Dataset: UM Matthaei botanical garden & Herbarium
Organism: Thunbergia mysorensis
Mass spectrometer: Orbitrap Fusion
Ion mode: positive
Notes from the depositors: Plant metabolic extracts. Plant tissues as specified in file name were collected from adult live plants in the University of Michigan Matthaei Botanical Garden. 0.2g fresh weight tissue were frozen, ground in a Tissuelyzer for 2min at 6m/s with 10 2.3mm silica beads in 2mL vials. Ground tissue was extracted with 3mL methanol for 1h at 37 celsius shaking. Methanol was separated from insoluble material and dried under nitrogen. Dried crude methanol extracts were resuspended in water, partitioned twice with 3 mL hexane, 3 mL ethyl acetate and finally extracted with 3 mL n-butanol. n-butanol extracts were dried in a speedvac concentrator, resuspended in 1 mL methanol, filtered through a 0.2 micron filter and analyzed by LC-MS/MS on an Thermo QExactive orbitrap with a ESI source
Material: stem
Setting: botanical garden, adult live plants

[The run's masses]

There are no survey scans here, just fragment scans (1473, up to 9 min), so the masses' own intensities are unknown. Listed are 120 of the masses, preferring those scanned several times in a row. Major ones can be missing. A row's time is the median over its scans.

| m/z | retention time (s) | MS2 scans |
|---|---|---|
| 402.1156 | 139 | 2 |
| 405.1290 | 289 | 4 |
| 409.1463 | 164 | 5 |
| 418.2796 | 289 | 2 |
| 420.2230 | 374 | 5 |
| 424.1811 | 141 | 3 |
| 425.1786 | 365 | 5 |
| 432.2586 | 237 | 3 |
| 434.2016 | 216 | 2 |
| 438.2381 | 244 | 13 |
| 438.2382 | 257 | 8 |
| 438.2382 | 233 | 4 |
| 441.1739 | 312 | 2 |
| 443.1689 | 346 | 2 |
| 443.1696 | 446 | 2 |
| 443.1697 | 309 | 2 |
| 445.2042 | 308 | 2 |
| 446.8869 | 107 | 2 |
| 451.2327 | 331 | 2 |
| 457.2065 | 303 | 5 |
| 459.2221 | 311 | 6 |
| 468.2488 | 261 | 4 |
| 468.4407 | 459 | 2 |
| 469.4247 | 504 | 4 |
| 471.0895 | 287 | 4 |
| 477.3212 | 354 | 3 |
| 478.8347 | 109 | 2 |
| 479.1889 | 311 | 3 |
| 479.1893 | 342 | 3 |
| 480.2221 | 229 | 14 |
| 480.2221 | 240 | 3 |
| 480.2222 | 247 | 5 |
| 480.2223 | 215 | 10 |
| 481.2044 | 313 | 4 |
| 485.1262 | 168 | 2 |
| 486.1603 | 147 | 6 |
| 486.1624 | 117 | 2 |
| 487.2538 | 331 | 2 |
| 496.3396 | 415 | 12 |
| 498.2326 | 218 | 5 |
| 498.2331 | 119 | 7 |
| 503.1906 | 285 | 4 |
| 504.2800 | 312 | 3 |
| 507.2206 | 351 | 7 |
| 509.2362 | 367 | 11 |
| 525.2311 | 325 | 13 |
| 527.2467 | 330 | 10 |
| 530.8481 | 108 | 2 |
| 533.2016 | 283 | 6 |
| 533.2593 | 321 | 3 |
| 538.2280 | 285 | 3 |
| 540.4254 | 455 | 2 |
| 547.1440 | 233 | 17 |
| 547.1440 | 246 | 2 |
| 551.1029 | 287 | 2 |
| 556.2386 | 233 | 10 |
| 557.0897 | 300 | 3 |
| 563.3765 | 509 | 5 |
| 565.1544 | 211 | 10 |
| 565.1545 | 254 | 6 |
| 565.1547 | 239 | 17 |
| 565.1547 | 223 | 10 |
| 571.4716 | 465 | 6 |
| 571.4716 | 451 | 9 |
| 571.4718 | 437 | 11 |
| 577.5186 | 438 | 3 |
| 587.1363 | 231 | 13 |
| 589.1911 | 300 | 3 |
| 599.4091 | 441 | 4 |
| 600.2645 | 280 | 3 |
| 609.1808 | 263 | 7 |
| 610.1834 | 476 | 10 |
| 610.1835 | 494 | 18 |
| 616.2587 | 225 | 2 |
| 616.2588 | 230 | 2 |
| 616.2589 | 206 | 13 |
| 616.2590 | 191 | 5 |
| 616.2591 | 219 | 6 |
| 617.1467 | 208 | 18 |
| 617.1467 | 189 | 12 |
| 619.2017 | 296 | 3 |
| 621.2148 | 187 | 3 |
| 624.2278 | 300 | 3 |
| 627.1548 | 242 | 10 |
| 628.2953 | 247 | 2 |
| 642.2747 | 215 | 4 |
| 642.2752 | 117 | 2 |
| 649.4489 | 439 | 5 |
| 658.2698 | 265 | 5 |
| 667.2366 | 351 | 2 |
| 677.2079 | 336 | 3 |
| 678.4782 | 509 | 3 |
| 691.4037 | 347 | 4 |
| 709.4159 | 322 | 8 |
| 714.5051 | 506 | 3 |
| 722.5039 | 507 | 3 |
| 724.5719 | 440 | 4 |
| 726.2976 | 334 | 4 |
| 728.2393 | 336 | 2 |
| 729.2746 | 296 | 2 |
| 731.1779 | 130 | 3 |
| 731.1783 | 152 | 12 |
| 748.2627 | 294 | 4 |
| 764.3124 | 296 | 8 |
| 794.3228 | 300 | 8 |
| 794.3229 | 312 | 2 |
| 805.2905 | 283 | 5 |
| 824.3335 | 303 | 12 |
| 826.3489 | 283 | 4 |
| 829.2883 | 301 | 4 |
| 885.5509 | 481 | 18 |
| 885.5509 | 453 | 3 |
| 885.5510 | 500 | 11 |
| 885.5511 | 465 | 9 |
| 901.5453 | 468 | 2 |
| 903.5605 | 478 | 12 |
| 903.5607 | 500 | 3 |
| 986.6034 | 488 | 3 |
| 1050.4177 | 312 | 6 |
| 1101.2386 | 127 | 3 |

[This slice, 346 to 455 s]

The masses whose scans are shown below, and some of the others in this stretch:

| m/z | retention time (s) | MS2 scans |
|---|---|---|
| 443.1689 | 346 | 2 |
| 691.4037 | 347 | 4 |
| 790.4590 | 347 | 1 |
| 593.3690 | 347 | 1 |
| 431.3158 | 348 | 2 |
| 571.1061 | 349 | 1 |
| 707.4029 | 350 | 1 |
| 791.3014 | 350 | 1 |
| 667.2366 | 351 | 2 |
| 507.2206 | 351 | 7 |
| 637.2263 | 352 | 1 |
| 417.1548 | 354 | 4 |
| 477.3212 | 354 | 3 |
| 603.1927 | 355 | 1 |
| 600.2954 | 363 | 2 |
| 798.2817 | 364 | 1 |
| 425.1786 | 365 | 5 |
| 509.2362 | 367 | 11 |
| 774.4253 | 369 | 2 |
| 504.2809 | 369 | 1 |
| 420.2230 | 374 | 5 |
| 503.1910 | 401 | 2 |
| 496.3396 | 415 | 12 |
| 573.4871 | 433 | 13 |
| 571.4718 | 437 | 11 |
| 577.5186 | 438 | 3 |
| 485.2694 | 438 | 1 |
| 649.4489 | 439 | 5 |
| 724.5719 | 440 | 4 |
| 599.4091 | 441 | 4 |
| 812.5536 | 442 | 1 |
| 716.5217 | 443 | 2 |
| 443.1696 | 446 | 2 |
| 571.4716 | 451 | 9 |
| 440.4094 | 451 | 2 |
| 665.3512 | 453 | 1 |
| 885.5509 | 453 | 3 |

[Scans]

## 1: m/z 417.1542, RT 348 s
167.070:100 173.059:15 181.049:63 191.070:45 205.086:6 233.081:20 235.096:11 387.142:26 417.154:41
Composition C22H25O8+; not identified further. Estimated probability 1.00.
Peak formulas, by exact mass:
167.070: C9H11O3+
173.059: C11H9O2+
181.049: C9H9O4+
191.070: C11H11O3+
205.086: C12H13O3+
233.081: C13H13O4+
235.096: C13H15O4+
417.154: C22H25O8+ precursor

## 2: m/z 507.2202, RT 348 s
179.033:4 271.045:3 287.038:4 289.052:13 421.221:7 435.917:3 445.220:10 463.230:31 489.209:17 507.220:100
C24H36NaO10+; most likely C24H36O10 as [M+Na]+. No structure assigned. Estimated probability 0.75.
Peak formulas, by exact mass:
271.045: C11H11O8+
287.038: C9H12NaO9+
421.221: C21H34NaO7+ (C3H2O3 lost)
445.220: C23H34NaO7+ (CH2O3 lost)
463.230: C23H36NaO8+ (CO2 lost)
489.209: C24H34NaO9+ (H2O lost)
507.220: C24H36NaO10+ precursor

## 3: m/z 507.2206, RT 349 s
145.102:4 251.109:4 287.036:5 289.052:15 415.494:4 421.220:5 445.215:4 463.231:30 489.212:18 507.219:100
C24H36NaO10+; most likely C24H36O10 as [M+Na]+. No structure assigned. Estimated probability 0.73.
Peak formulas, by exact mass:
145.102: C11H13+
287.036: C9H12NaO9+
289.052: C9H14NaO9+
421.220: C21H34NaO7+ (C3H2O3 lost)
463.231: C23H36NaO8+ (CO2 lost)
507.219: C24H36NaO10+ precursor

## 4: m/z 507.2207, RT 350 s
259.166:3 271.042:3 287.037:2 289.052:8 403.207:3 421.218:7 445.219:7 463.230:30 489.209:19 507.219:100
C24H36NaO10+; most likely C24H36O10 as [M+Na]+. No structure assigned. Estimated probability 0.76.
Peak formulas, by exact mass:
259.166: C15H24NaO2+
271.042: C9H12NaO8+
287.037: C9H12NaO9+
289.052: C9H14NaO9+
421.218: C21H34NaO7+ (C3H2O3 lost)
445.219: C23H34NaO7+ (CH2O3 lost)
463.230: C23H36NaO8+ (CO2 lost)
489.209: C24H34NaO9+ (H2O lost)
507.219: C24H36NaO10+ precursor

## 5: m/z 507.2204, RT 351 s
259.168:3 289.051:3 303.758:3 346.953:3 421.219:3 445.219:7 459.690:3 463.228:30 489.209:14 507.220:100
C24H36NaO10+; most likely C24H36O10 as [M+Na]+. No structure assigned.

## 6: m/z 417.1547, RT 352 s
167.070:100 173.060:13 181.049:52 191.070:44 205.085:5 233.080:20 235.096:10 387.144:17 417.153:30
Composition C22H25O8+; not identified further. Estimated probability 1.00.
Peak formulas, by exact mass:
167.070: C9H11O3+
173.060: C11H9O2+
181.049: C9H9O4+
191.070: C11H11O3+
233.080: C13H13O4+
235.096: C13H15O4+
387.144: C21H23O7+ (CH2O lost)
417.153: C22H25O8+ precursor

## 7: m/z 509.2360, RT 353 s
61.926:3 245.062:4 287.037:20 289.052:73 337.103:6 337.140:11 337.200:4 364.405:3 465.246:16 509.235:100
C24H38NaO10+; most likely C24H38O10 as [M+Na]+. No structure assigned. Estimated probability 0.96.
Peak formulas, by exact mass:
245.062: C8H14NaO7+
287.037: C9H12NaO9+
289.052: C9H14NaO9+
337.200: C17H30NaO5+
465.246: C23H38NaO8+ (CO2 lost)
509.235: C24H38NaO10+ precursor

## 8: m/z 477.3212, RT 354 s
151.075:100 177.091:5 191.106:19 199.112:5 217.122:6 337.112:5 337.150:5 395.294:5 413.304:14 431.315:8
Composition C28H45O6+; not identified further. Estimated probability 0.96.
Peak formulas, by exact mass:
151.075: C9H11O2+
177.091: C11H13O2+
191.106: C12H15O2+
199.112: C14H15O+
217.122: C14H17O2+
395.294: C27H39O2+
413.304: C27H41O3+ (CH2O2 + H2O lost)
431.315: C27H43O4+ (CH2O2 lost)

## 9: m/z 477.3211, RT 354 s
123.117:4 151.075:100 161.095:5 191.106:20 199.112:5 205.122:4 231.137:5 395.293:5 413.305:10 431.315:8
Composition C28H45O6+; not identified further. Estimated probability 0.96.
Peak formulas, by exact mass:
123.117: C9H15+
151.075: C9H11O2+
161.095: C11H13O+
191.106: C12H15O2+
199.112: C14H15O+
205.122: C13H17O2+
395.293: C27H39O2+
413.305: C27H41O3+ (CH2O2 + H2O lost)
431.315: C27H43O4+ (CH2O2 lost)

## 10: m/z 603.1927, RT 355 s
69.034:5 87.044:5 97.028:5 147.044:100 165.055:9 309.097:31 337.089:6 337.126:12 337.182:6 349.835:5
Tentative composition C26H35O16+. Estimated probability 0.90.
Peak formulas, by exact mass:
69.034: C4H5O+
87.044: C4H7O2+
97.028: C5H5O2+
147.044: C9H7O2+
165.055: C9H9O3+
309.097: C15H17O7+

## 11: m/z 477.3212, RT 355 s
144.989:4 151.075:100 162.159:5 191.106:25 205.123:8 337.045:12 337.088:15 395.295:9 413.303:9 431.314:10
Composition C28H45O6+; not identified further. Estimated probability 0.96.
Peak formulas, by exact mass:
151.075: C9H11O2+
191.106: C12H15O2+
205.123: C13H17O2+
395.295: C27H39O2+
431.314: C27H43O4+ (CH2O2 lost)

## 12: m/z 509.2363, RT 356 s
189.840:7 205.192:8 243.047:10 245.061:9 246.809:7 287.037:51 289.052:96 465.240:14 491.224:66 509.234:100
C24H38NaO10+; most likely C24H38O10 as [M+Na]+. No structure assigned. Estimated probability 0.96.
Peak formulas, by exact mass:
243.047: C8H12NaO7+
287.037: C9H12NaO9+
289.052: C9H14NaO9+
491.224: C24H36NaO9+ (H2O lost)
509.234: C24H38NaO10+ precursor

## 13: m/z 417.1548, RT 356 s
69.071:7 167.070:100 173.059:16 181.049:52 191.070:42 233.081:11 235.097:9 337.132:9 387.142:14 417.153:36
Composition C22H25O8+; not identified further. Estimated probability 1.00. Likely class: Furanoid lignans.
Peak formulas, by exact mass:
69.071: C5H9+
167.070: C9H11O3+
173.059: C11H9O2+
181.049: C9H9O4+
191.070: C11H11O3+
233.081: C13H13O4+
235.097: C13H15O4+
417.153: C22H25O8+ precursor

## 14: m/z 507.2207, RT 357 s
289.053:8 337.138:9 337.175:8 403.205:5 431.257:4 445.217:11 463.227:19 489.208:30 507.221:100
Composition C24H36NaO10+; not identified further. A better scan would help confirm this.

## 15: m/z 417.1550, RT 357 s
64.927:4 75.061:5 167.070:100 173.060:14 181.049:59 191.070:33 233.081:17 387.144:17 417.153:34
Composition C22H25O8+; not identified further. Estimated probability 1.00.
Peak formulas, by exact mass:
167.070: C9H11O3+
173.060: C11H9O2+
181.049: C9H9O4+
191.070: C11H11O3+
233.081: C13H13O4+
387.144: C21H23O7+ (CH2O lost)
417.153: C22H25O8+ precursor

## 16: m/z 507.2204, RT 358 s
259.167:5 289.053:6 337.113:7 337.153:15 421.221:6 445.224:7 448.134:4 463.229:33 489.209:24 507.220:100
C24H36NaO10+; most likely C24H36O10 as [M+Na]+. No structure assigned. Estimated probability 0.73.
Peak formulas, by exact mass:
259.167: C15H24NaO2+
289.053: C9H14NaO9+
337.113: C13H21O10+
421.221: C21H34NaO7+ (C3H2O3 lost)
463.229: C23H36NaO8+ (CO2 lost)
489.209: C24H34NaO9+ (H2O lost)
507.220: C24H36NaO10+ precursor

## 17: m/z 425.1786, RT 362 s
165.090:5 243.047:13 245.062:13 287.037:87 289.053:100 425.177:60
C19H30NaO9+; most likely C19H30O9 as [M+Na]+. No structure assigned. Estimated probability 0.98.
Peak formulas, by exact mass:
165.090: C10H13O2+
243.047: C8H12NaO7+
287.037: C9H12NaO9+
289.053: C9H14NaO9+
425.177: C19H30NaO9+ precursor
Candidates for C19H30O9 [M+Na]+, with the chance of each:
C=CC(C)(CCC=C(C)C)OC1OC(COC(=O)CC(=O)O)C(O)C(O)C1O (49%)
CC(C)=CCCC(C)=CCOC1OC(COC(=O)CC(=O)O)C(O)C(O)C1O (18%)
other (33%)

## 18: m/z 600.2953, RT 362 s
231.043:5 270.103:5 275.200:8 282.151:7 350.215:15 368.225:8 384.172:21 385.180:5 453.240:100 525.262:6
Tentative composition C28H46N3O9S+. This ion alone may not settle the call. Estimated probability 0.76.
Peak formulas, by exact mass:
231.043: C8H11N2O4S+
270.103: C18H12N3+
275.200: C18H27O2+
350.215: C20H32NO2S+
368.225: C20H34NO3S+
384.172: C18H28N2O5S+•
385.180: C18H29N2O5S+
453.240: C23H37N2O5S+
525.262: C26H41N2O7S+ (C2H5NO2 lost)

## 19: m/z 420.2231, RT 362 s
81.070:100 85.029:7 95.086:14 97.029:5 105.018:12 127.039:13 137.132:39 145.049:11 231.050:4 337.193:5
C19H34NO9+; most likely C19H30O9 as [M+NH4]+. No structure assigned. Estimated probability 0.98.
Peak formulas, by exact mass:
81.070: C6H9+
85.029: C4H5O2+
95.086: C7H11+
97.029: C5H5O2+
105.018: C3H5O4+
127.039: C6H7O3+
137.132: C10H17+
145.049: C6H9O4+
231.050: C9H11O7+
Candidates for C19H30O9 [M+NH4]+, with the chance of each:
C=CC(C)(CCC=C(C)C)OC1OC(COC(=O)CC(=O)O)C(O)C(O)C1O (44%)
CC(C)=CCCC(C)=CCOC1OC(COC(=O)CC(=O)O)C(O)C(O)C1O (33%)
other (23%)

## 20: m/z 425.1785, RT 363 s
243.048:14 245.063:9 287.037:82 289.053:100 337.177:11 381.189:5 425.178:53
C19H30NaO9+; most likely C19H30O9 as [M+Na]+. No structure assigned. Estimated probability 0.97.
Peak formulas, by exact mass:
243.048: C8H12NaO7+
245.063: C8H14NaO7+
287.037: C9H12NaO9+
289.053: C9H14NaO9+
381.189: C18H30NaO7+ (CO2 lost)
425.178: C19H30NaO9+ precursor
Candidates for C19H30O9 [M+Na]+, with the chance of each:
C=CC(C)(CCC=C(C)C)OC1OC(COC(=O)CC(=O)O)C(O)C(O)C1O (49%)
CC(C)=CCCC(C)=CCOC1OC(COC(=O)CC(=O)O)C(O)C(O)C1O (18%)
other (33%)

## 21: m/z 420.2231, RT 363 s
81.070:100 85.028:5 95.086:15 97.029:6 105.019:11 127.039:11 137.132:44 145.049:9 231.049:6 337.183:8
C19H34NO9+; most likely C19H30O9 as [M+NH4]+. No structure assigned. Estimated probability 0.98.
Peak formulas, by exact mass:
81.070: C6H9+
85.028: C4H5O2+
95.086: C7H11+
97.029: C5H5O2+
105.019: C3H5O4+
127.039: C6H7O3+
137.132: C10H17+
145.049: C6H9O4+
231.049: C9H11O7+
Candidates for C19H30O9 [M+NH4]+, with the chance of each:
C=CC(C)(CCC=C(C)C)OC1OC(COC(=O)CC(=O)O)C(O)C(O)C1O (44%)
CC(C)=CCCC(C)=CCOC1OC(COC(=O)CC(=O)O)C(O)C(O)C1O (33%)
other (23%)

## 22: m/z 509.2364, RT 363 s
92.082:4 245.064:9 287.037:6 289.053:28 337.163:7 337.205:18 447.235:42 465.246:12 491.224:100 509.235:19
C24H38NaO10+; most likely C24H38O10 as [M+Na]+. No structure assigned. Estimated probability 0.94.
Peak formulas, by exact mass:
245.064: C8H14NaO7+
287.037: C9H12NaO9+
289.053: C9H14NaO9+
337.163: C16H26NaO6+
447.235: C23H36NaO7+ (CH2O3 lost)
465.246: C23H38NaO8+ (CO2 lost)
491.224: C24H36NaO9+ (H2O lost)
509.235: C24H38NaO10+ precursor

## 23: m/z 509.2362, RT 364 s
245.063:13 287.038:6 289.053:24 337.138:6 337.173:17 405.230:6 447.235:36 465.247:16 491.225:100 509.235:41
C24H38NaO10+; most likely C24H38O10 as [M+Na]+. No structure assigned. Estimated probability 0.94.
Peak formulas, by exact mass:
245.063: C8H14NaO7+
287.038: C9H12NaO9+
289.053: C9H14NaO9+
447.235: C23H36NaO7+ (CH2O3 lost)
465.247: C23H38NaO8+ (CO2 lost)
491.225: C24H36NaO9+ (H2O lost)
509.235: C24H38NaO10+ precursor

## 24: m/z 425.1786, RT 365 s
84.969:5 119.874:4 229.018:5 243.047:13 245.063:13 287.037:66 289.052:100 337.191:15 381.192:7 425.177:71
C19H30NaO9+; most likely C19H30O9 as [M+Na]+. No structure assigned. Estimated probability 0.96.
Peak formulas, by exact mass:
243.047: C8H12NaO7+
245.063: C8H14NaO7+
287.037: C9H12NaO9+
289.052: C9H14NaO9+
425.177: C19H30NaO9+ precursor
Candidates for C19H30O9 [M+Na]+, with the chance of each:
C=CC(C)(CCC=C(C)C)OC1OC(COC(=O)CC(=O)O)C(O)C(O)C1O (49%)
CC(C)=CCCC(C)=CCOC1OC(COC(=O)CC(=O)O)C(O)C(O)C1O (18%)
other (33%)

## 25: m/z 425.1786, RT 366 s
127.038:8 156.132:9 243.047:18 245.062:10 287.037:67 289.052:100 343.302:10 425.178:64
C19H30NaO9+; most likely C19H30O9 as [M+Na]+. No structure assigned. Estimated probability 0.96.
Peak formulas, by exact mass:
127.038: C6H7O3+
243.047: C8H12NaO7+
287.037: C9H12NaO9+
289.052: C9H14NaO9+
425.178: C19H30NaO9+ precursor
Candidates for C19H30O9 [M+Na]+, with the chance of each:
C=CC(C)(CCC=C(C)C)OC1OC(COC(=O)CC(=O)O)C(O)C(O)C1O (49%)
CC(C)=CCCC(C)=CCOC1OC(COC(=O)CC(=O)O)C(O)C(O)C1O (18%)
other (33%)

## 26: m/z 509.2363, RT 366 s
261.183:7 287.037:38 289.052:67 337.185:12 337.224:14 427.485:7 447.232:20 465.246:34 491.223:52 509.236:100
C24H38NaO10+; most likely C24H38O10 as [M+Na]+. No structure assigned. Estimated probability 0.95.
Peak formulas, by exact mass:
261.183: C15H26NaO2+
287.037: C9H12NaO9+
289.052: C9H14NaO9+
337.185: C15H29O8+
465.246: C23H38NaO8+ (CO2 lost)
509.236: C24H38NaO10+ precursor

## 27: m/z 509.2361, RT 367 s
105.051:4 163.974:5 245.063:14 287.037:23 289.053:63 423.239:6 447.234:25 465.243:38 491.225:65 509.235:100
C24H38NaO10+; most likely C24H38O10 as [M+Na]+. No structure assigned. Estimated probability 0.98.
Peak formulas, by exact mass:
245.063: C8H14NaO7+
287.037: C9H12NaO9+
289.053: C9H14NaO9+
423.239: C23H35O7+ (CH3NaO3 lost)
447.234: C23H36NaO7+ (CH2O3 lost)
491.225: C24H36NaO9+ (H2O lost)
509.235: C24H38NaO10+ precursor

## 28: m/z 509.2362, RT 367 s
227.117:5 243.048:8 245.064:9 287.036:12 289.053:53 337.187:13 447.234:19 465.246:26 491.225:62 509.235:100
C24H38NaO10+; most likely C24H38O10 as [M+Na]+. No structure assigned. Estimated probability 0.97.
Peak formulas, by exact mass:
243.048: C8H12NaO7+
245.064: C8H14NaO7+
289.053: C9H14NaO9+
447.234: C23H36NaO7+ (CH2O3 lost)
465.246: C23H38NaO8+ (CO2 lost)
491.225: C24H36NaO9+ (H2O lost)
509.235: C24H38NaO10+ precursor

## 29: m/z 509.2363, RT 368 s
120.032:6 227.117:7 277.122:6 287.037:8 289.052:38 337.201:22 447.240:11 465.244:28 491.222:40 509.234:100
C24H38NaO10+; most likely C24H38O10 as [M+Na]+. No structure assigned.

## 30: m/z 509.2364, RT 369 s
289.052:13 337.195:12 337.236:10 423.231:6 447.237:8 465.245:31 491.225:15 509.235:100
C24H38NaO10+; most likely C24H38O10 as [M+Na]+. No structure assigned. Estimated probability 0.94.
Peak formulas, by exact mass:
289.052: C9H14NaO9+
337.236: C18H34NaO4+
447.237: C23H36NaO7+ (CH2O3 lost)
465.245: C23H38NaO8+ (CO2 lost)
491.225: C24H36NaO9+ (H2O lost)
509.235: C24H38NaO10+ precursor

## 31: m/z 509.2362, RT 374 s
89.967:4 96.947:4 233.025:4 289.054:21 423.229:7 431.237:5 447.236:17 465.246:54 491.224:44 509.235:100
C24H38NaO10+; most likely C24H38O10 as [M+Na]+. No structure assigned. Estimated probability 0.96.
Peak formulas, by exact mass:
289.054: C9H14NaO9+
447.236: C23H36NaO7+ (CH2O3 lost)
465.246: C23H38NaO8+ (CO2 lost)
491.224: C24H36NaO9+ (H2O lost)
509.235: C24H38NaO10+ precursor

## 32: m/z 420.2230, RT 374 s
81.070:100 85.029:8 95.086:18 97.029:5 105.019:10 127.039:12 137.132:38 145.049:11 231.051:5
C19H34NO9+; most likely C19H30O9 as [M+NH4]+. No structure assigned. Estimated probability 0.98.
Peak formulas, by exact mass:
81.070: C6H9+
85.029: C4H5O2+
95.086: C7H11+
97.029: C5H5O2+
105.019: C3H5O4+
127.039: C6H7O3+
137.132: C10H17+
145.049: C6H9O4+
231.051: C9H11O7+
Candidates for C19H30O9 [M+NH4]+, with the chance of each:
C=CC(C)(CCC=C(C)C)OC1OC(COC(=O)CC(=O)O)C(O)C(O)C1O (44%)
CC(C)=CCCC(C)=CCOC1OC(COC(=O)CC(=O)O)C(O)C(O)C1O (33%)
other (23%)

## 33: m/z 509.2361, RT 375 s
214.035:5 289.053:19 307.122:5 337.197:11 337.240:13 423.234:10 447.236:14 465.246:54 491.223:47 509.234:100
C24H38NaO10+; most likely C24H38O10 as [M+Na]+. No structure assigned. Estimated probability 0.94.
Peak formulas, by exact mass:
289.053: C9H14NaO9+
337.197: C17H30NaO5+
423.234: C21H36NaO7+ (C3H2O3 lost)
447.236: C23H36NaO7+ (CH2O3 lost)
465.246: C23H38NaO8+ (CO2 lost)
491.223: C24H36NaO9+ (H2O lost)
509.234: C24H38NaO10+ precursor

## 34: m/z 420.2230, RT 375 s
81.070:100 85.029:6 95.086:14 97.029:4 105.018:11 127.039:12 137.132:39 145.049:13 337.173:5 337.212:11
C19H34NO9+; most likely C19H30O9 as [M+NH4]+. No structure assigned. Estimated probability 0.97.
Peak formulas, by exact mass:
81.070: C6H9+
85.029: C4H5O2+
95.086: C7H11+
97.029: C5H5O2+
105.018: C3H5O4+
127.039: C6H7O3+
137.132: C10H17+
145.049: C6H9O4+
Candidates for C19H30O9 [M+NH4]+, with the chance of each:
C=CC(C)(CCC=C(C)C)OC1OC(COC(=O)CC(=O)O)C(O)C(O)C1O (44%)
CC(C)=CCCC(C)=CCOC1OC(COC(=O)CC(=O)O)C(O)C(O)C1O (33%)
other (23%)

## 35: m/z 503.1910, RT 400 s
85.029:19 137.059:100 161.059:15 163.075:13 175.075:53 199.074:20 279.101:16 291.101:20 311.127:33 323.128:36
Composition C26H31O10+; not identified further. Estimated probability 1.00.
Peak formulas, by exact mass:
85.029: C4H5O2+
137.059: C8H9O2+
161.059: C10H9O2+
163.075: C10H11O2+
175.075: C11H11O2+
279.101: C18H15O3+
291.101: C19H15O3+
311.127: C19H19O4+
323.128: C20H19O4+

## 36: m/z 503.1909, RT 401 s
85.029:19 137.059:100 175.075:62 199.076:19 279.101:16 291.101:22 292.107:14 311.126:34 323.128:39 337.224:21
Composition C26H31O10+; not identified further. Estimated probability 1.00.
Peak formulas, by exact mass:
85.029: C4H5O2+
137.059: C8H9O2+
175.075: C11H11O2+
199.076: C13H11O2+
279.101: C18H15O3+
291.101: C19H15O3+
323.128: C20H19O4+

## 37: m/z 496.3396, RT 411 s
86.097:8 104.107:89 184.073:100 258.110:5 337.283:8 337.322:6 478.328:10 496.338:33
[M+H]+ of LPC 16:0, C24H50NO7P (rule-based lipid annotation).
Peak formulas, by exact mass:
86.097: C5H12N+
104.107: C5H14NO+
184.073: C5H15NO4P+
258.110: C8H21NO6P+
478.328: C24H49NO6P+ (H2O lost)
496.338: C24H51NO7P+ precursor

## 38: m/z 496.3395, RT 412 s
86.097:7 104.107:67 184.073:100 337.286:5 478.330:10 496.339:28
Level 3: LPC 16:0 | C24H50NO7P | [M+H]+.
Peak formulas, by exact mass:
86.097: C5H12N+
104.107: C5H14NO+
184.073: C5H15NO4P+
337.286: C18H42O3P+
478.330: C24H49NO6P+ (H2O lost)
496.339: C24H51NO7P+ precursor

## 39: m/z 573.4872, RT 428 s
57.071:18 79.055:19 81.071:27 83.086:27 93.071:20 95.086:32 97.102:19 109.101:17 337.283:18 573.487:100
Tentative composition C37H65O4+. Estimated probability 0.55.
Peak formulas, by exact mass:
57.071: C4H9+
79.055: C6H7+
81.071: C6H9+
83.086: C6H11+
93.071: C7H9+
95.086: C7H11+
97.102: C7H13+
109.101: C8H13+
573.487: C37H65O4+ precursor

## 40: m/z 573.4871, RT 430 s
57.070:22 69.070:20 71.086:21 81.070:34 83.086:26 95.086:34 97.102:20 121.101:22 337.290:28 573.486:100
Tentative composition C37H65O4+. Estimated probability 0.55.
Peak formulas, by exact mass:
57.070: C4H9+
69.070: C5H9+
71.086: C5H11+
81.070: C6H9+
83.086: C6H11+
95.086: C7H11+
97.102: C7H13+
121.101: C9H13+
573.486: C37H65O4+ precursor

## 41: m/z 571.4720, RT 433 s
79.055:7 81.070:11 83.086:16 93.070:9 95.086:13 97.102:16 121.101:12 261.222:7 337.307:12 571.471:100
Tentative composition C37H63O4+.
Peak formulas, by exact mass:
79.055: C6H7+
81.070: C6H9+
83.086: C6H11+
93.070: C7H9+
95.086: C7H11+
97.102: C7H13+
121.101: C9H13+
261.222: C18H29O+
571.471: C37H63O4+ precursor

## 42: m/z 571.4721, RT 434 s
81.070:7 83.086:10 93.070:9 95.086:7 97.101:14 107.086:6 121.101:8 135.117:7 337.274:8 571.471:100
Tentative composition C37H63O4+.
Peak formulas, by exact mass:
81.070: C6H9+
83.086: C6H11+
93.070: C7H9+
95.086: C7H11+
97.101: C7H13+
107.086: C8H11+
121.101: C9H13+
135.117: C10H15+
337.274: C21H37O3+
571.471: C37H63O4+ precursor

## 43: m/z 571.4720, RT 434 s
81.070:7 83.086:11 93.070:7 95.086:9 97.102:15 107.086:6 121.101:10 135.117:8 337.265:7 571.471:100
Tentative composition C37H63O4+.
Peak formulas, by exact mass:
81.070: C6H9+
83.086: C6H11+
93.070: C7H9+
95.086: C7H11+
97.102: C7H13+
107.086: C8H11+
121.101: C9H13+
135.117: C10H15+
571.471: C37H63O4+ precursor

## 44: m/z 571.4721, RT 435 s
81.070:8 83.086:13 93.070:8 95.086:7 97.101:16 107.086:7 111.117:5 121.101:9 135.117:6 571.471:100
Tentative composition C37H63O4+.
Peak formulas, by exact mass:
81.070: C6H9+
83.086: C6H11+
93.070: C7H9+
95.086: C7H11+
97.101: C7H13+
107.086: C8H11+
111.117: C8H15+
121.101: C9H13+
135.117: C10H15+
571.471: C37H63O4+ precursor

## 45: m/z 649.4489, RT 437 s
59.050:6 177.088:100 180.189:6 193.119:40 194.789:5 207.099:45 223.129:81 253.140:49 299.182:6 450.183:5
Fragments with one fitting formula: 59.050 C3H7O+.

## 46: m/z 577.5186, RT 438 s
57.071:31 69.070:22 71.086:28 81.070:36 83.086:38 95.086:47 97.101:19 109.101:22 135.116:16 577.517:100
Composition C37H69O4+; not identified further. Estimated probability 1.00. Likely class: Glycerolipids.
Peak formulas, by exact mass:
57.071: C4H9+
69.070: C5H9+
71.086: C5H11+
81.070: C6H9+
83.086: C6H11+
95.086: C7H11+
97.101: C7H13+
109.101: C8H13+
135.116: C10H15+
577.517: C37H69O4+ precursor

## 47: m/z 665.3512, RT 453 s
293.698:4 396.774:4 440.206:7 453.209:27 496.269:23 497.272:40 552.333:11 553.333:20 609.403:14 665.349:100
Tentative composition C33H54NaO12+. A better scan would help confirm this. Estimated probability 0.61.
Peak formulas, by exact mass:
453.209: C21H34NaO9+
497.272: C24H42NaO9+
553.333: C28H50NaO9+
665.349: C33H54NaO12+ precursor

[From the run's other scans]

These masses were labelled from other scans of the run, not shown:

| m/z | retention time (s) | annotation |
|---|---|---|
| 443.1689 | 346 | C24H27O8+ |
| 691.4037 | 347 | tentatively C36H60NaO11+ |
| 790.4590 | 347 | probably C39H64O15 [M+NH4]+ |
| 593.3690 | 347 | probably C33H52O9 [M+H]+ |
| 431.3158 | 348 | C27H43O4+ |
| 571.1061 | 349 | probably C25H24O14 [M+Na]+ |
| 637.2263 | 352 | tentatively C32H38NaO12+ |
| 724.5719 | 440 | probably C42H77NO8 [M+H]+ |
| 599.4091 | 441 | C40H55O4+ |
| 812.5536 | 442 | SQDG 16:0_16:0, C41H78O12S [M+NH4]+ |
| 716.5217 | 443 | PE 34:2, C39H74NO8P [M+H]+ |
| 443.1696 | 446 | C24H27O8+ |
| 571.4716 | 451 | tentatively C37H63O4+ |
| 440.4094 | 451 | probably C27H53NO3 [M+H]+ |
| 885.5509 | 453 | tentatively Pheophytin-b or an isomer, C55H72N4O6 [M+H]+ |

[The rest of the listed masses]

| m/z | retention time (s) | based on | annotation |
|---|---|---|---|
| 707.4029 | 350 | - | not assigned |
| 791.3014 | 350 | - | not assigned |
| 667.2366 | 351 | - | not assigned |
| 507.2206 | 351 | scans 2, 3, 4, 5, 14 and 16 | probably C24H36O10 [M+Na]+ |
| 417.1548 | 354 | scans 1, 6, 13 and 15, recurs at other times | C22H25O8+ (perhaps background, or a peak's tail) |
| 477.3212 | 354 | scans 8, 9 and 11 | C28H45O6+ |
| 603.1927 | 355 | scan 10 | tentatively C26H35O16+ |
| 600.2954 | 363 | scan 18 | tentatively C28H46N3O9S+ |
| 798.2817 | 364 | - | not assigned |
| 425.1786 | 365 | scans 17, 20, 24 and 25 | probably C19H30O9 [M+Na]+ |
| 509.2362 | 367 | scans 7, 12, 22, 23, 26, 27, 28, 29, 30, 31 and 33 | probably C24H38O10 [M+Na]+ |
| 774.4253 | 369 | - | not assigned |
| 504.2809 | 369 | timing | probably [M+NH4]+ of the molecule that gives 509.2362 (C24H38O10) |
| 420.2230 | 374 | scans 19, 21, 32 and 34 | probably C19H30O9 [M+NH4]+ |
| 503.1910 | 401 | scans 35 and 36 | C26H31O10+ |
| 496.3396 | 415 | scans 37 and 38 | LPC 16:0, C24H50NO7P [M+H]+ |
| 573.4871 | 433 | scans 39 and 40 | tentatively C37H65O4+ |
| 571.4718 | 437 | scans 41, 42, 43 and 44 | tentatively C37H63O4+ |
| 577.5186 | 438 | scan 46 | C37H69O4+ |
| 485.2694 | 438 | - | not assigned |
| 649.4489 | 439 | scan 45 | not assigned |
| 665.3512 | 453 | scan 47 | tentatively C33H54NaO12+ |

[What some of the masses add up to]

- At 367 s, 2 masses probably come from one molecule, C24H38O10: 509.2362 [M+Na]+ and 504.2809 [M+NH4]+.